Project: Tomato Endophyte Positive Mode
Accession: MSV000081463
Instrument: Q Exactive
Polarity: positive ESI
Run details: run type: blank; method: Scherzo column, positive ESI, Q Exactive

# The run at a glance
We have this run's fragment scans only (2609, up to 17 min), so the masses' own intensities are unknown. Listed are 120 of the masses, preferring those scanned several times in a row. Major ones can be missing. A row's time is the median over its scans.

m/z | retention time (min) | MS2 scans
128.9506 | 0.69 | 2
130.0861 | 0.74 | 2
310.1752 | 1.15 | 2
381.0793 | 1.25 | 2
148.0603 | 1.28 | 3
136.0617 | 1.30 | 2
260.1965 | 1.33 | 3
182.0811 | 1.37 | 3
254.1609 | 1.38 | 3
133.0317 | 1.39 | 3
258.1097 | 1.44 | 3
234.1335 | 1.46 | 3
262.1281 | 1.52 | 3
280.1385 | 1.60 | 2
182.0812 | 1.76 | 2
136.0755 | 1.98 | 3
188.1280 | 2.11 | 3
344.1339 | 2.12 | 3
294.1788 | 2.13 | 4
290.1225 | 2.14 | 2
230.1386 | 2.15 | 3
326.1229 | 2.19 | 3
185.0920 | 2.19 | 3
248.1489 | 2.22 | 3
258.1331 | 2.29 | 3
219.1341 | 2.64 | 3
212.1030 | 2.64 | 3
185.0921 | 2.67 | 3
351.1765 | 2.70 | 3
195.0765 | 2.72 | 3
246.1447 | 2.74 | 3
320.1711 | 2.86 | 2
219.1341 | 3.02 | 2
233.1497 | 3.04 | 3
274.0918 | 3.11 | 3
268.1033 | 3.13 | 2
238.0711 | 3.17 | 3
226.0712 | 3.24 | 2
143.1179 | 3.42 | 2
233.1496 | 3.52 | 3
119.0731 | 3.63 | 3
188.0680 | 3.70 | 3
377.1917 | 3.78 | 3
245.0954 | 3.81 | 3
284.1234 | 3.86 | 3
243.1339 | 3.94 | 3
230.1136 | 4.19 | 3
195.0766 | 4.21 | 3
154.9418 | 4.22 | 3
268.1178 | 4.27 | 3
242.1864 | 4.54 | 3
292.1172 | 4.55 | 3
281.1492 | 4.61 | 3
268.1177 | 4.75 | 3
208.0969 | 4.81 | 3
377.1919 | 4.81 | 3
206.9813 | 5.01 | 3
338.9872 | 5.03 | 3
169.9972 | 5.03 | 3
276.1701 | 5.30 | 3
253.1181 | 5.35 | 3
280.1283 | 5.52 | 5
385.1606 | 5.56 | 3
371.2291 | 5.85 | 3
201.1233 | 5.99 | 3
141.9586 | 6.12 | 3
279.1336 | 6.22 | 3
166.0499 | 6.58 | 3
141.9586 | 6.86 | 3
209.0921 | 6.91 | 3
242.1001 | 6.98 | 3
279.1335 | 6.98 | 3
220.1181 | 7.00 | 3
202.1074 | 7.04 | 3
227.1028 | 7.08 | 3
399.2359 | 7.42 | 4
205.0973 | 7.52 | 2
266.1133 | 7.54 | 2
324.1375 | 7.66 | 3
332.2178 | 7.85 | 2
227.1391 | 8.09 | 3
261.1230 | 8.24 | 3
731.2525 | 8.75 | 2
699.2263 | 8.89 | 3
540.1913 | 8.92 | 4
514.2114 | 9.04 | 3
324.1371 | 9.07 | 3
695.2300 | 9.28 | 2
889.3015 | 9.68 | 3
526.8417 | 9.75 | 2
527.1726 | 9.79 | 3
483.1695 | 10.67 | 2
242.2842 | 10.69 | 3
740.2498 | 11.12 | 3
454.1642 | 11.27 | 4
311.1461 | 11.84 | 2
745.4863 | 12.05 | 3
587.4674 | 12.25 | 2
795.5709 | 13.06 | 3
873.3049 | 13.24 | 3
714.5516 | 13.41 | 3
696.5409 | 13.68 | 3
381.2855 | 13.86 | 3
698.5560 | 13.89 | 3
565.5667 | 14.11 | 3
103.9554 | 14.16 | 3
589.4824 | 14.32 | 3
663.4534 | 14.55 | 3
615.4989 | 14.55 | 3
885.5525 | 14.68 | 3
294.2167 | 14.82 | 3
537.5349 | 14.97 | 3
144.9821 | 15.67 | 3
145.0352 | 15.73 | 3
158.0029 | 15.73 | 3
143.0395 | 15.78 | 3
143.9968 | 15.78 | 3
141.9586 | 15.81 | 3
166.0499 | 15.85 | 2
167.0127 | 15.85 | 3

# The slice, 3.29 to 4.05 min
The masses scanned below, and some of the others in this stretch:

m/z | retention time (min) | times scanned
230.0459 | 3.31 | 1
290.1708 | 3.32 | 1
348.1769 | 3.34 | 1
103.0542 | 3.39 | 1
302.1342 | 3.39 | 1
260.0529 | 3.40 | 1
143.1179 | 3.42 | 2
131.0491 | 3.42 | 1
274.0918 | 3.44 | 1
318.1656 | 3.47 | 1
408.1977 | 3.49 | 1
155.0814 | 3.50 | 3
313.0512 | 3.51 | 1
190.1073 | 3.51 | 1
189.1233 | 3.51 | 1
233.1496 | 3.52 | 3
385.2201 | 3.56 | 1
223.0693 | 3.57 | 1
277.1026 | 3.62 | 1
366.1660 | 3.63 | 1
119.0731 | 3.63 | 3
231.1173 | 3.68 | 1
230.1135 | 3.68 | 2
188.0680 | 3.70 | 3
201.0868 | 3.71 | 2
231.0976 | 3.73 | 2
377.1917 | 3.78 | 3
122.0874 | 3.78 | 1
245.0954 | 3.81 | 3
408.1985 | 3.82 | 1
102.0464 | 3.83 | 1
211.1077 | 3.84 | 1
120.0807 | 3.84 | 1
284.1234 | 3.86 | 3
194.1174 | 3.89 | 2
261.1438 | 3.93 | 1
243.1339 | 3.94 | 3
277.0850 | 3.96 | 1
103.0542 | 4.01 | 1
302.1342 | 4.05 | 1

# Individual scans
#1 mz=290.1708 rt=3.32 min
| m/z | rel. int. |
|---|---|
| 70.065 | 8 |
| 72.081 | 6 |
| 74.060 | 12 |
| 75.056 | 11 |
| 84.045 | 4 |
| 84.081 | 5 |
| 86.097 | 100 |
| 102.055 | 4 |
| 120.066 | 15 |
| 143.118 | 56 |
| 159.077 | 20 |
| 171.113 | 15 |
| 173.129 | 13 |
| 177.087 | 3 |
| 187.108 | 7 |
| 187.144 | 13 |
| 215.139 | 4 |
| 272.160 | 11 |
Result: Ion C12H24N3O5+, likely [M+H]+ of C12H23N3O5; structure open.
Fragment ions: m/z 272.160 C12H22N3O4+ loss of H2O | m/z 215.139 C10H19N2O3+ loss of C2H5NO2 | m/z 187.144 C9H19N2O2+ | m/z 187.108 C8H15N2O3+ | m/z 173.129 C8H17N2O2+ | m/z 171.113 C8H15N2O2+ | m/z 159.077 C6H11N2O3+ | m/z 143.118 C7H15N2O+ | m/z 120.066 C4H10NO3+ | m/z 102.055 C4H8NO2+ | m/z 86.097 C5H12N+ | m/z 84.081 C5H10N+ | m/z 75.056 C2H7N2O+ | m/z 74.060 C3H8NO+ | m/z 72.081 C4H10N+ | m/z 70.065 C4H8N+
Ranked candidates for C12H23N3O5 [M+H]+: 0.23 Gly-Ile-Thr, CCC(C)C(NC(=O)CN)C(=O)NC(C(=O)O)C(C)O | 0.05 Gly-Leu-Thr, CC(C)CC(NC(=O)CN)C(=O)NC(C(=O)O)C(C)O | 0.72 something else

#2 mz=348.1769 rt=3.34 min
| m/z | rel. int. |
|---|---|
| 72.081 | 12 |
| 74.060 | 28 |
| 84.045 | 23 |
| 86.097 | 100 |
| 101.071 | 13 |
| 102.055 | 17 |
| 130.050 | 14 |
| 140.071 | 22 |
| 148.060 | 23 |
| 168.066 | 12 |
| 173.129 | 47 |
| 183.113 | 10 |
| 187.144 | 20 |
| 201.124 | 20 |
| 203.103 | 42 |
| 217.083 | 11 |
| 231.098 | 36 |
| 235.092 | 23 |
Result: Ion C14H26N3O7+, likely [M+H]+ of C14H25N3O7; structure open. Likely class: Polypeptides.
Fragment ions: m/z 235.092 C8H15N2O6+ | m/z 231.098 C9H15N2O5+ | m/z 217.083 C8H13N2O5+ | m/z 203.103 C8H15N2O4+ | m/z 201.124 C9H17N2O3+ | m/z 187.144 C9H19N2O2+ | m/z 183.113 C9H15N2O2+ | m/z 173.129 C8H17N2O2+ | m/z 168.066 C8H10NO3+ | m/z 148.060 C5H10NO4+ | m/z 140.071 C7H10NO2+ | m/z 130.050 C5H8NO3+ | m/z 102.055 C4H8NO2+ | m/z 101.071 C4H9N2O+ | m/z 86.097 C5H12N+ | m/z 84.045 C4H6NO+ | m/z 74.060 C3H8NO+ | m/z 72.081 C4H10N+
Ranked candidates for C14H25N3O7 [M+H]+: 0.14 Leu-Ser-Glu, CC(C)CC(N)C(=O)NC(CO)C(=O)NC(CCC(=O)O)C(=O)O | 0.86 something else

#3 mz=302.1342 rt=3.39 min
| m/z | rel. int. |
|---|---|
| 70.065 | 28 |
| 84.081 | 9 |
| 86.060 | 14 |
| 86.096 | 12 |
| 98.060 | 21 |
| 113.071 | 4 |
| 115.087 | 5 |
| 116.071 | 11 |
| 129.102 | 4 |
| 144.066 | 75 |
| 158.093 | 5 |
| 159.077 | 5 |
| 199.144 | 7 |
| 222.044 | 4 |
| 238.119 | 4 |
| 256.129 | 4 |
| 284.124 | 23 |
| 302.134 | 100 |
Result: Composition C12H20N3O6+; not identified further.
Fragment ions: m/z 302.134 precursor | m/z 284.124 C12H18N3O5+ loss of H2O | m/z 256.129 C11H18N3O4+ loss of CH2O2 | m/z 238.119 C11H16N3O3+ loss of CH2O2 + H2O | m/z 199.144 C10H19N2O2+ | m/z 159.077 C6H11N2O3+ | m/z 158.093 C6H12N3O2+ | m/z 144.066 C6H10NO3+ | m/z 129.102 C6H13N2O+ | m/z 116.071 C5H10NO2+ | m/z 115.087 C5H11N2O+ | m/z 113.071 C5H9N2O+ | m/z 98.060 C5H8NO+ | m/z 86.096 C5H12N+ | m/z 86.060 C4H8NO+ | m/z 84.081 C5H10N+ | m/z 70.065 C4H8N+

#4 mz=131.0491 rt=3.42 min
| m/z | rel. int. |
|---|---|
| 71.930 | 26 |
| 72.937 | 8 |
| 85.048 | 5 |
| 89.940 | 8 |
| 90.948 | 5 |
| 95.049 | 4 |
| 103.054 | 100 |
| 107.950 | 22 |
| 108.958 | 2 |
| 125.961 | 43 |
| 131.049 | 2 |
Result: Putatively Cinnamic acid (C9H8O2, [M+H-H2O]+): O=C(O)C=Cc1ccccc1 Stereochemistry is not determined.
Fragment ions: m/z 131.049 precursor | m/z 103.054 C8H7+ loss of CO

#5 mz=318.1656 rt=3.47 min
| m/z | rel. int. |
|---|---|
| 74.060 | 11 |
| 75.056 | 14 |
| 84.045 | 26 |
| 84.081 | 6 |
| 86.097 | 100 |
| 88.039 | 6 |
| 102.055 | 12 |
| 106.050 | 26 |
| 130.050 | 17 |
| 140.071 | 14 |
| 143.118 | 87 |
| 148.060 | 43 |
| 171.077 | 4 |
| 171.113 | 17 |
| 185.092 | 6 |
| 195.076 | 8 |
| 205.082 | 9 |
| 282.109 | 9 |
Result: Ion C13H24N3O6+, likely [M+H]+ of C13H23N3O6; structure open. Likely class: Polypeptides.
Fragment ions: m/z 205.082 C7H13N2O5+ | m/z 185.092 C8H13N2O3+ | m/z 171.113 C8H15N2O2+ | m/z 171.077 C7H11N2O3+ | m/z 148.060 C5H10NO4+ | m/z 143.118 C7H15N2O+ | m/z 140.071 C7H10NO2+ | m/z 130.050 C5H8NO3+ | m/z 106.050 C3H8NO3+ | m/z 102.055 C4H8NO2+ | m/z 88.039 C3H6NO2+ | m/z 86.097 C5H12N+ | m/z 84.081 C5H10N+ | m/z 84.045 C4H6NO+ | m/z 75.056 C2H7N2O+ | m/z 74.060 C3H8NO+
Ranked candidates for C13H23N3O6 [M+H]+: 0.44 Gly-Ile-Glu, CCC(C)C(NC(=O)CN)C(=O)NC(CCC(=O)O)C(=O)O | 0.56 something else

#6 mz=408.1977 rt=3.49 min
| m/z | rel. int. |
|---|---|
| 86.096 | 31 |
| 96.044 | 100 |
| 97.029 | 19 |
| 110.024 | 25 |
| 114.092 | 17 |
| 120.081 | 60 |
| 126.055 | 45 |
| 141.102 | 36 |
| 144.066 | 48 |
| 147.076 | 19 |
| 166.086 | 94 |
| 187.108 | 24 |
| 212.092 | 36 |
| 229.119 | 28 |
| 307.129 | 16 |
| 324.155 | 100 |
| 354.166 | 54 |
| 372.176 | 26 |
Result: Ion C16H30N3O9+, likely [M+H]+ of C16H29N3O9; structure open.
Fragment ions: m/z 372.176 C16H26N3O7+ loss of 2 H2O | m/z 354.166 C16H24N3O6+ loss of 3 H2O | m/z 324.155 C15H22N3O5+ | m/z 307.129 C15H19N2O5+ | m/z 229.119 C10H17N2O4+ | m/z 212.092 C10H14NO4+ | m/z 187.108 C8H15N2O3+ | m/z 166.086 C9H12NO2+ | m/z 147.076 C5H11N2O3+ | m/z 144.066 C6H10NO3+ | m/z 141.102 C7H13N2O+ | m/z 126.055 C6H8NO2+ | m/z 120.081 C8H10N+ | m/z 114.092 C6H12NO+ | m/z 110.024 C5H4NO2+ | m/z 97.029 C5H5O2+ | m/z 96.044 C5H6NO+ | m/z 86.096 C5H12N+

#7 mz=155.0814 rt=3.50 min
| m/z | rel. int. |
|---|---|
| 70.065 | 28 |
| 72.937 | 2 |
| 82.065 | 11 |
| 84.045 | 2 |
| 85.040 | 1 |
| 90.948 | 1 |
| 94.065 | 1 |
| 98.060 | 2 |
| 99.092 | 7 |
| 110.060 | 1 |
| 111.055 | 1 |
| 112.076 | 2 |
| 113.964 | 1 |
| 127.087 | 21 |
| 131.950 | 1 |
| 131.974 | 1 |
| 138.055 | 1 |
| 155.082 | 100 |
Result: Cyclo-prolylglycine, O=C1NCC(=O)N2CCCC12 or a close isomer (C7H10N2O2, [M+H]+). Likely class: Carboxylic acids and derivatives.
Fragment ions: m/z 155.082 precursor | m/z 127.087 C6H11N2O+ loss of CO | m/z 112.076 C6H10NO+ loss of HNCO | m/z 110.060 C6H8NO+ loss of CH3NO | m/z 99.092 C5H11N2+ loss of C2O2 | m/z 98.060 C5H8NO+ loss of C2H3NO | m/z 85.040 C3H5N2O+ loss of C4H6O | m/z 84.045 C4H6NO+ loss of C3H5NO | m/z 82.065 C5H8N+ loss of C2H3NO2 | m/z 70.065 C4H8N+ loss of C3H3NO2

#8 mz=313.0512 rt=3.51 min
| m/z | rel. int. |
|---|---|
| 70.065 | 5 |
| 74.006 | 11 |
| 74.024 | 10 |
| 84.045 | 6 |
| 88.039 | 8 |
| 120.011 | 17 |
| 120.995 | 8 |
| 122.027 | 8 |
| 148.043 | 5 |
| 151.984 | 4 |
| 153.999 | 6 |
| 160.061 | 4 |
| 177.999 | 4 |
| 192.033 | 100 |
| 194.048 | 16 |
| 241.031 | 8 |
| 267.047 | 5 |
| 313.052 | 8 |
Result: Ion C9H17N2O6S2+, likely [M+H]+ of C9H16N2O6S2; structure open.
Fragment ions: m/z 313.052 precursor | m/z 267.047 C8H15N2O4S2+ loss of CH2O2 | m/z 241.031 C6H13N2O4S2+ loss of C3H4O2 | m/z 194.048 C6H12NO4S+ | m/z 192.033 C6H10NO4S+ | m/z 177.999 C5H8NO2S2+ | m/z 153.999 C3H8NO2S2+ | m/z 151.984 C3H6NO2S2+ | m/z 148.043 C5H10NO2S+ | m/z 122.027 C3H8NO2S+ | m/z 120.995 C3H5O3S+ | m/z 120.011 C3H6NO2S+ | m/z 88.039 C3H6NO2+ | m/z 84.045 C4H6NO+ | m/z 74.024 C2H4NO2+ | m/z 74.006 C2H4NS+ | m/z 70.065 C4H8N+
Ranked candidates for C9H16N2O6S2 [M+H]+: 0.22 CC(O)C(=O)NC(CSSCC(N)C(=O)O)C(=O)O (in silico) | 0.78 something else

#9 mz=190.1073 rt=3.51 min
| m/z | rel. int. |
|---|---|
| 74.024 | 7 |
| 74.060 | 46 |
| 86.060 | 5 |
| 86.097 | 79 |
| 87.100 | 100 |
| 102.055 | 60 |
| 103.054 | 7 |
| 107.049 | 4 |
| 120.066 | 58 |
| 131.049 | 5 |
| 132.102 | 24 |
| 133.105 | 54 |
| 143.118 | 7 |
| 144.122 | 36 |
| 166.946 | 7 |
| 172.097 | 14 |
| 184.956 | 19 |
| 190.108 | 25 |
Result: Composition C8H16NO4+; not identified further.
Fragment ions: m/z 190.108 precursor | m/z 172.097 C8H14NO3+ loss of H2O | m/z 132.102 C6H14NO2+ loss of C2H2O2 | m/z 120.066 C4H10NO3+ loss of C4H6O | m/z 107.049 C7H7O+ | m/z 102.055 C4H8NO2+ loss of C4H8O2 | m/z 86.097 C5H12N+ | m/z 86.060 C4H8NO+ | m/z 74.060 C3H8NO+ | m/z 74.024 C2H4NO2+

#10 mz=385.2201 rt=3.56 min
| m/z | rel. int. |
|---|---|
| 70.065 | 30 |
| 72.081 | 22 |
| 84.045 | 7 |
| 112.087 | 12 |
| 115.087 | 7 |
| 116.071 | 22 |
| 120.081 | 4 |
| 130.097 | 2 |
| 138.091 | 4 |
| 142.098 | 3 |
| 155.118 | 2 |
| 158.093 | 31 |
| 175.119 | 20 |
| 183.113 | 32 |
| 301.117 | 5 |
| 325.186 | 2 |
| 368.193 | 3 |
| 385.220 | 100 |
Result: [M+H]+ of C16H28N6O5; a weak lead is PyroGlu-Val-Arg, CC(C)C(NC(=O)C1CCC(=O)N1)C(=O)NC(CCCN=C(N)N)C(=O)O or something close to it.
Fragment ions: m/z 385.220 precursor | m/z 368.193 C16H26N5O5+ loss of NH3 | m/z 183.113 C9H15N2O2+ | m/z 175.119 C6H15N4O2+ | m/z 158.093 C6H12N3O2+ | m/z 155.118 C8H15N2O+ | m/z 142.098 C6H12N3O+ | m/z 138.091 C8H12NO+ | m/z 130.097 C5H12N3O+ | m/z 120.081 C8H10N+ | m/z 116.071 C5H10NO2+ | m/z 115.087 C5H11N2O+ | m/z 112.087 C5H10N3+ | m/z 84.045 C4H6NO+ | m/z 72.081 C4H10N+ | m/z 70.065 C4H8N+

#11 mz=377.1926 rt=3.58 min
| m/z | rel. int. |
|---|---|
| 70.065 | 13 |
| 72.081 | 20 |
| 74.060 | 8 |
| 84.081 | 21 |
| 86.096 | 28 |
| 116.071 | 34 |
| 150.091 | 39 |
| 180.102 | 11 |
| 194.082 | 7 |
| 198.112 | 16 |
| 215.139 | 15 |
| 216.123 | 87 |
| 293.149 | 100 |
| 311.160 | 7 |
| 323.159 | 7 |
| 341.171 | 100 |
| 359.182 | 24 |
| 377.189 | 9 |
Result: Ion C16H29N2O8+, likely [M+H]+ of C16H28N2O8; structure open.
Fragment ions: m/z 377.189 precursor | m/z 359.182 C16H27N2O7+ loss of H2O | m/z 341.171 C16H25N2O6+ loss of 2 H2O | m/z 323.159 C16H23N2O5+ loss of 3 H2O | m/z 311.160 C15H23N2O5+ | m/z 293.149 C15H21N2O4+ | m/z 216.123 C10H18NO4+ | m/z 215.139 C10H19N2O3+ | m/z 198.112 C10H16NO3+ | m/z 194.082 C10H12NO3+ | m/z 180.102 C10H14NO2+ | m/z 150.091 C9H12NO+ | m/z 116.071 C5H10NO2+ | m/z 86.096 C5H12N+ | m/z 84.081 C5H10N+ | m/z 74.060 C3H8NO+ | m/z 72.081 C4H10N+ | m/z 70.065 C4H8N+
Ranked candidates for C16H28N2O8 [M+H]+: 0.09 CC(C)C(NCC(=O)C(O)C(O)C(O)CO)C(=O)N1CCCC1C(=O)O (in silico) | 0.05 CC(C)C(NCC1(O)OC(CO)C(O)C1O)C(=O)N1CCCC1C(=O)O (in silico) | 0.86 something else

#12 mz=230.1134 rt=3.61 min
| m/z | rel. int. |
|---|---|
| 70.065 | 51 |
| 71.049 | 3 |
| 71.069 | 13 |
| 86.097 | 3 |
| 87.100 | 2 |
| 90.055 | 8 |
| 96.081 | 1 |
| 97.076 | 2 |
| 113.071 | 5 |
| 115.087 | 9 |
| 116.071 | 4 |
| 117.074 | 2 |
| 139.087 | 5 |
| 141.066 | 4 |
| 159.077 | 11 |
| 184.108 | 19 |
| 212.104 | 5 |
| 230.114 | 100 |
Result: Composition C9H16N3O4+; not identified further. Likely class: Carboxylic acids and derivatives.
Fragment ions: m/z 230.114 precursor | m/z 212.104 C9H14N3O3+ loss of H2O | m/z 184.108 C8H14N3O2+ loss of CH2O2 | m/z 159.077 C6H11N2O3+ loss of C3H5NO | m/z 141.066 C6H9N2O2+ loss of C3H7NO2 | m/z 139.087 C7H11N2O+ loss of C2H5NO3 | m/z 116.071 C5H10NO2+ | m/z 115.087 C5H11N2O+ | m/z 113.071 C5H9N2O+ | m/z 97.076 C5H9N2+ | m/z 90.055 C3H8NO2+ | m/z 86.097 C5H12N+ | m/z 71.049 C4H7O+ | m/z 70.065 C4H8N+

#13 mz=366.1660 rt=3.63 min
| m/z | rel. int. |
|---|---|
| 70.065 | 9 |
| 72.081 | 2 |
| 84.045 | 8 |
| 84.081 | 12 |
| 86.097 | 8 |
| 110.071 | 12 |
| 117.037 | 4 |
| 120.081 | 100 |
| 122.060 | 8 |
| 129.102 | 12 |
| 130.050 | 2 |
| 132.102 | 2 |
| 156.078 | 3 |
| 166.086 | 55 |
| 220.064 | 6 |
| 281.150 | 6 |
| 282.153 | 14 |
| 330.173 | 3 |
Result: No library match. Candidate ion formulas, none certain: C17H24N3O6+ 0.49. Fragments with one fitting formula: 129.102 C6H13N2O+, 122.060 C7H8NO+, 120.081 C8H10N+, 110.071 C5H8N3+, 86.097 C5H12N+, 84.081 C5H10N+, 84.045 C4H6NO+, 70.065 C4H8N+. Commonly read as 120.081 (phenylalanine immonium), though other structures fit.

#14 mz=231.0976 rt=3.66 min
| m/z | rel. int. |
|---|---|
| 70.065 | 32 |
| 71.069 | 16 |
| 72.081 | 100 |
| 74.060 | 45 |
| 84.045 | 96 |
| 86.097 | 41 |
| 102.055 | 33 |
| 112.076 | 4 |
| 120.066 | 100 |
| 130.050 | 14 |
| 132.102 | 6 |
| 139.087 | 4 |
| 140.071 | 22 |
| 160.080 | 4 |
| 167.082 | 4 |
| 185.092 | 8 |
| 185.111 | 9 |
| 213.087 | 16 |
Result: Composition C9H15N2O5+; not identified further. Likely class: Carboxylic acids and derivatives.
Fragment ions: m/z 213.087 C9H13N2O4+ loss of H2O | m/z 185.092 C8H13N2O3+ loss of CH2O2 | m/z 140.071 C7H10NO2+ loss of C2H5NO3 | m/z 132.102 C6H14NO2+ loss of C3HNO3 | m/z 130.050 C5H8NO3+ | m/z 120.066 C4H10NO3+ | m/z 102.055 C4H8NO2+ | m/z 86.097 C5H12N+ | m/z 84.045 C4H6NO+ | m/z 74.060 C3H8NO+ | m/z 72.081 C4H10N+ | m/z 70.065 C4H8N+
Ranked candidates: 0.25 CC(O)C(NC(=O)C1CCC(=O)N1)C(=O)O as [M+H]+ | 0.20 Glu-Thr, CC(O)C(NC(=O)C(N)CCC(=O)O)C(=O)O as [M+H-H2O]+ | 0.04 gamma-glutamylthreonine, CC(O)C(NC(=O)CCC(N)C(=O)O)C(=O)O as [M+H-H2O]+ | 0.51 something else

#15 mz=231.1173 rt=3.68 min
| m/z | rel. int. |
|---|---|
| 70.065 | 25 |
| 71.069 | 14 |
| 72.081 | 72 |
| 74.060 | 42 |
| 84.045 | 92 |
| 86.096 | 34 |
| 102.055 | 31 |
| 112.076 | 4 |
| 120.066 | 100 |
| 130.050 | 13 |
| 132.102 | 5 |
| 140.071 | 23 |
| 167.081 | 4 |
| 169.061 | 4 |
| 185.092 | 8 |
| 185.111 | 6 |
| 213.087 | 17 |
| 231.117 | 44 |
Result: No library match. Formula: undetermined. Fragments with one fitting formula: 140.071 C7H10NO2+, 132.102 C6H14NO2+, 102.055 C4H8NO2+, 86.096 C5H12N+, 84.045 C4H6NO+, 74.060 C3H8NO+, 72.081 C4H10N+, 70.065 C4H8N+. Commonly read as 86.096 (leucine or isoleucine immonium), 84.045 (glutamate or glutamine fragment), 70.065 (proline immonium), though other structures fit.

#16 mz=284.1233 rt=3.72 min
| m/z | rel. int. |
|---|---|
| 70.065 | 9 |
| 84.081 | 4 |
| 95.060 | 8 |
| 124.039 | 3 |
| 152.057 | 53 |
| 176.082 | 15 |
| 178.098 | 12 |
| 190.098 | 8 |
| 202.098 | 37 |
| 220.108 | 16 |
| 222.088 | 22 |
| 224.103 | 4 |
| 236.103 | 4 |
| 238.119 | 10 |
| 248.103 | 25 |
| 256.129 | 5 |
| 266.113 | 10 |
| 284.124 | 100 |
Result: Tentative composition C12H18N3O5+. A better scan would help confirm this.
Fragment ions: m/z 284.124 precursor | m/z 266.113 C12H16N3O4+ loss of H2O | m/z 256.129 C11H18N3O4+ loss of CO | m/z 248.103 C12H14N3O3+ loss of 2 H2O | m/z 238.119 C11H16N3O3+ loss of CH2O2 | m/z 236.103 C11H14N3O3+ loss of CH4O2 | m/z 224.103 C10H14N3O3+ loss of C2H4O2 | m/z 222.088 C10H12N3O3+ loss of C2H6O2 | m/z 220.108 C11H14N3O2+ loss of CH2O2 + H2O | m/z 202.098 C11H12N3O+ | m/z 190.098 C10H12N3O+ loss of C2H6O4 | m/z 178.098 C9H12N3O+ | m/z 176.082 C9H10N3O+ | m/z 124.039 C6H6NO2+ | m/z 95.060 C5H7N2+ | m/z 84.081 C5H10N+ | m/z 70.065 C4H8N+

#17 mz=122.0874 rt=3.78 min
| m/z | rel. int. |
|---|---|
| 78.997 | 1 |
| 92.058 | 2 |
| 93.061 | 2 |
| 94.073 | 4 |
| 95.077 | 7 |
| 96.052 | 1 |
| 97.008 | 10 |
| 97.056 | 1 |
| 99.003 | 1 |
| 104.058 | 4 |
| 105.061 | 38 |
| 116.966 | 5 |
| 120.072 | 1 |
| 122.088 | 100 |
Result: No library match. Formula: undetermined. Losses from the precursor: NH3 to 105.061, HCN to 95.077.

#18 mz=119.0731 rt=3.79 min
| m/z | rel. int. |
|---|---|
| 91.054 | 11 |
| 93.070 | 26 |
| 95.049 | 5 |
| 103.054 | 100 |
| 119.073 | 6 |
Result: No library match. Formula: undetermined. Fragments with one fitting formula: 103.054 C8H7+, 91.054 C7H7+.

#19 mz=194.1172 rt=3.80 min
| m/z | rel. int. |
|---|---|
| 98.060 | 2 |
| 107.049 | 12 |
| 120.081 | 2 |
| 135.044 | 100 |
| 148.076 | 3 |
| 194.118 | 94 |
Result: [M]+ of C11H16NO2; a weak lead is (4-carboxyphenyl)methyl-trimethylazanium, C[N+](C)(C)Cc1ccc(C(=O)O)cc1 or something close to it.
Fragment ions: m/z 194.118 precursor | m/z 135.044 C8H7O2+ loss of C3H9N | m/z 107.049 C7H7O+ loss of C4H9NO
Ranked candidates for C11H16NO2 [M]+: 0.33 (4-carboxyphenyl)methyl-trimethylazanium, C[N+](C)(C)Cc1ccc(C(=O)O)cc1 | 0.06 (3-carboxyphenyl)methyl-trimethylazanium, C[N+](C)(C)Cc1cccc(C(=O)O)c1 | 0.61 something else

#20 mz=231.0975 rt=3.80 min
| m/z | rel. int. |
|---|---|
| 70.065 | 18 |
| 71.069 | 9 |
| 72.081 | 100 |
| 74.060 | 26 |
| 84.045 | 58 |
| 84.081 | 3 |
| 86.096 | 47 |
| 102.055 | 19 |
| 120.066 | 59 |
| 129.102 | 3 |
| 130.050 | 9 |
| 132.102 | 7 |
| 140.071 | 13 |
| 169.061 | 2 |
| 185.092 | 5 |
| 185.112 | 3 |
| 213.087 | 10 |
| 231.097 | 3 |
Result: Composition C9H15N2O5+; not identified further.
Fragment ions: m/z 231.097 precursor | m/z 213.087 C9H13N2O4+ loss of H2O | m/z 185.092 C8H13N2O3+ loss of CH2O2 | m/z 140.071 C7H10NO2+ loss of C2H5NO3 | m/z 132.102 C6H14NO2+ loss of C3HNO3 | m/z 130.050 C5H8NO3+ | m/z 120.066 C4H10NO3+ | m/z 102.055 C4H8NO2+ | m/z 86.096 C5H12N+ | m/z 84.045 C4H6NO+ | m/z 74.060 C3H8NO+ | m/z 72.081 C4H10N+ | m/z 70.065 C4H8N+
Ranked candidates: 0.18 Glu-Thr, CC(O)C(NC(=O)C(N)CCC(=O)O)C(=O)O as [M+H-H2O]+ | 0.14 CC(O)C(NC(=O)C1CCC(=O)N1)C(=O)O as [M+H]+ | 0.68 something else

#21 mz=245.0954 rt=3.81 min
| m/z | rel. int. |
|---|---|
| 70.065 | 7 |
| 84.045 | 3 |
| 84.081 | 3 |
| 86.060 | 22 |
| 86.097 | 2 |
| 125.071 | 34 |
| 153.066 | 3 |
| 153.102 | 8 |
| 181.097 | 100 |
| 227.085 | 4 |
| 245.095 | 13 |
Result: [M+H]+ of C10H16N2O3S; a weak lead is Cyclo(L-Pro-OMet), C[S+]([O-])CCC1NC(=O)C2CCCN2C1=O or something close to it. Likely class: Carboxylic acids and derivatives.
Fragment ions: m/z 245.095 precursor | m/z 181.097 C9H13N2O2+ loss of CH4OS | m/z 153.102 C8H13N2O+ loss of C2H4O2S | m/z 125.071 C6H9N2O+ | m/z 86.060 C4H8NO+ | m/z 70.065 C4H8N+

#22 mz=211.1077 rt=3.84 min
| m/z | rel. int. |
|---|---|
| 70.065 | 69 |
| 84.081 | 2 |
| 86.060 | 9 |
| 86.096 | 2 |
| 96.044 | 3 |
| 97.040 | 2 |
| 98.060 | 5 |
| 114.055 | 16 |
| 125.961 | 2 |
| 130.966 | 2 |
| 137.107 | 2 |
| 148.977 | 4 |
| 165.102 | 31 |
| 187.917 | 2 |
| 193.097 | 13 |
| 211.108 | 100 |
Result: [M+H]+ of C10H14N2O3; a weak lead is Cyclic-Pro-hyp, O=C1C2CC(O)CN2C(=O)C2CCCN12 or something close to it. Likely class: Carboxylic acids and derivatives.
Fragment ions: m/z 211.108 precursor | m/z 193.097 C10H13N2O2+ loss of H2O | m/z 165.102 C9H13N2O+ loss of CH2O2 | m/z 114.055 C5H8NO2+ loss of C5H7NO | m/z 98.060 C5H8NO+ | m/z 86.060 C4H8NO+ | m/z 70.065 C4H8N+

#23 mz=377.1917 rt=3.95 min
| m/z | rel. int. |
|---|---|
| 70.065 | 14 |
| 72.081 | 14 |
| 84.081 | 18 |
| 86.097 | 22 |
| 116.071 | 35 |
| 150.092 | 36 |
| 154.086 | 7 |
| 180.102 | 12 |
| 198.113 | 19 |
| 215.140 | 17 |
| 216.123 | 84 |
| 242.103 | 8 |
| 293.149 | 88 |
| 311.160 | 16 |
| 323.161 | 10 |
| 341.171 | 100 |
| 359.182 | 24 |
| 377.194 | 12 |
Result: Ion C16H29N2O8+, likely [M+H]+ of C16H28N2O8; structure open. Likely class: Carboxylic acids and derivatives.
Fragment ions: m/z 377.194 precursor | m/z 359.182 C16H27N2O7+ loss of H2O | m/z 341.171 C16H25N2O6+ loss of 2 H2O | m/z 323.161 C16H23N2O5+ loss of 3 H2O | m/z 311.160 C15H23N2O5+ | m/z 293.149 C15H21N2O4+ | m/z 242.103 C11H16NO5+ | m/z 216.123 C10H18NO4+ | m/z 215.140 C10H19N2O3+ | m/z 198.113 C10H16NO3+ | m/z 180.102 C10H14NO2+ | m/z 154.086 C8H12NO2+ | m/z 150.092 C9H12NO+ | m/z 116.071 C5H10NO2+ | m/z 86.097 C5H12N+ | m/z 84.081 C5H10N+ | m/z 72.081 C4H10N+ | m/z 70.065 C4H8N+
Ranked candidates for C16H28N2O8 [M+H]+: 0.09 CC(C)C(NCC(=O)C(O)C(O)C(O)CO)C(=O)N1CCCC1C(=O)O (in silico) | 0.05 CC(C)C(NCC1(O)OC(CO)C(O)C1O)C(=O)N1CCCC1C(=O)O (in silico) | 0.86 something else

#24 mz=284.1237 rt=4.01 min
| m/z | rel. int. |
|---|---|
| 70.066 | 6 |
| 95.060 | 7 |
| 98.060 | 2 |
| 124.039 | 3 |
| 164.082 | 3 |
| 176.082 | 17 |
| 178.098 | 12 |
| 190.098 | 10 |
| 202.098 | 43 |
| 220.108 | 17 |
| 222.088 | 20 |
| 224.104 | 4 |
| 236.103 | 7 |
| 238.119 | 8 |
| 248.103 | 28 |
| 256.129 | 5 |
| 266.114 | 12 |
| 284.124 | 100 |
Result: Composition C12H18N3O5+; not identified further.
Fragment ions: m/z 284.124 precursor | m/z 266.114 C12H16N3O4+ loss of H2O | m/z 256.129 C11H18N3O4+ loss of CO | m/z 248.103 C12H14N3O3+ loss of 2 H2O | m/z 238.119 C11H16N3O3+ loss of CH2O2 | m/z 236.103 C11H14N3O3+ loss of CH4O2 | m/z 224.104 C10H14N3O3+ loss of C2H4O2 | m/z 222.088 C10H12N3O3+ loss of C2H6O2 | m/z 220.108 C11H14N3O2+ loss of CH2O2 + H2O | m/z 202.098 C11H12N3O+ | m/z 190.098 C10H12N3O+ loss of C2H6O4 | m/z 178.098 C9H12N3O+ | m/z 176.082 C9H10N3O+ | m/z 164.082 C8H10N3O+ | m/z 124.039 C6H6NO2+ | m/z 98.060 C5H8NO+ | m/z 95.060 C5H7N2+ | m/z 70.066 C4H8N+

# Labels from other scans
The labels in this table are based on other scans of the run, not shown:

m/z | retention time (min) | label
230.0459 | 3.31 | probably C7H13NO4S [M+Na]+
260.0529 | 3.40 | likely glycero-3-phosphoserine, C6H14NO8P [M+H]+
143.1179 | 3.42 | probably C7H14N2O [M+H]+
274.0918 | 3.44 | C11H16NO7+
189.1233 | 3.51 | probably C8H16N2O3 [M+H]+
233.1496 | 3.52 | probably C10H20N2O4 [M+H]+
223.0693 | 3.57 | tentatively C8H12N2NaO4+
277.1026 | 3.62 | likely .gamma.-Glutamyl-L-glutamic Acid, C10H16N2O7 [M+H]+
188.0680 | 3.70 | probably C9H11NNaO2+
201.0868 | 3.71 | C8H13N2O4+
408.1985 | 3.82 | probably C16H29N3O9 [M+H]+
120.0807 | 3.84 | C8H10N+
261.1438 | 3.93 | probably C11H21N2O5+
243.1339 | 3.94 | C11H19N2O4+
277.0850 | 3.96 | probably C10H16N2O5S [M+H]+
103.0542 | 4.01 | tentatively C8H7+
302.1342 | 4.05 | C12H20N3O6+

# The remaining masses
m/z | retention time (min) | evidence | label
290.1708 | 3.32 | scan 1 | probably C12H23N3O5 [M+H]+
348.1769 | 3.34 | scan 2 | probably C14H25N3O7 [M+H]+
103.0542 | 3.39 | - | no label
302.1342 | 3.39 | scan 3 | C12H20N3O6+
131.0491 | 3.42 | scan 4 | putatively Cinnamic acid, C9H8O2 [M+H-H2O]+
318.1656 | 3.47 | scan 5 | probably C13H23N3O6 [M+H]+
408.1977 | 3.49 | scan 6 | probably C16H29N3O9 [M+H]+
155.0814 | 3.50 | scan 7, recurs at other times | Cyclo-prolylglycine or an isomer, C7H10N2O2 [M+H]+ (perhaps background, or a peak's tail)
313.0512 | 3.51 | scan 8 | probably C9H16N2O6S2 [M+H]+
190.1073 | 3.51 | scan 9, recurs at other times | C8H16NO4+ (perhaps background, or a peak's tail)
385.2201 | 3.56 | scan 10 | tentatively PyroGlu-Val-Arg or an isomer, C16H28N6O5 [M+H]+
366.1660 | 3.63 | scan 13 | no label
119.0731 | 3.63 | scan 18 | no label
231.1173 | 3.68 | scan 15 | no label
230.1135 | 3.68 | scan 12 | C9H16N3O4+
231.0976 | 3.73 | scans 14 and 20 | C9H15N2O5+
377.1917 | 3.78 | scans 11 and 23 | probably C16H28N2O8 [M+H]+
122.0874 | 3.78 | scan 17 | no label
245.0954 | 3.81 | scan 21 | tentatively Cyclo(L-Pro-OMet) or an isomer, C10H16N2O3S [M+H]+
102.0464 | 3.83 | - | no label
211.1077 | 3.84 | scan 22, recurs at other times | tentatively Cyclic-Pro-hyp or an isomer, C10H14N2O3 [M+H]+ (perhaps background, or a peak's tail)
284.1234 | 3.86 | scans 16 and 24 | tentatively C12H18N3O5+
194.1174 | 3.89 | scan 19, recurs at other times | tentatively (4-carboxyphenyl)methyl-trimethylazanium or an isomer, C11H16NO2 [M]+, usually a lab contaminant (perhaps background, or a peak's tail)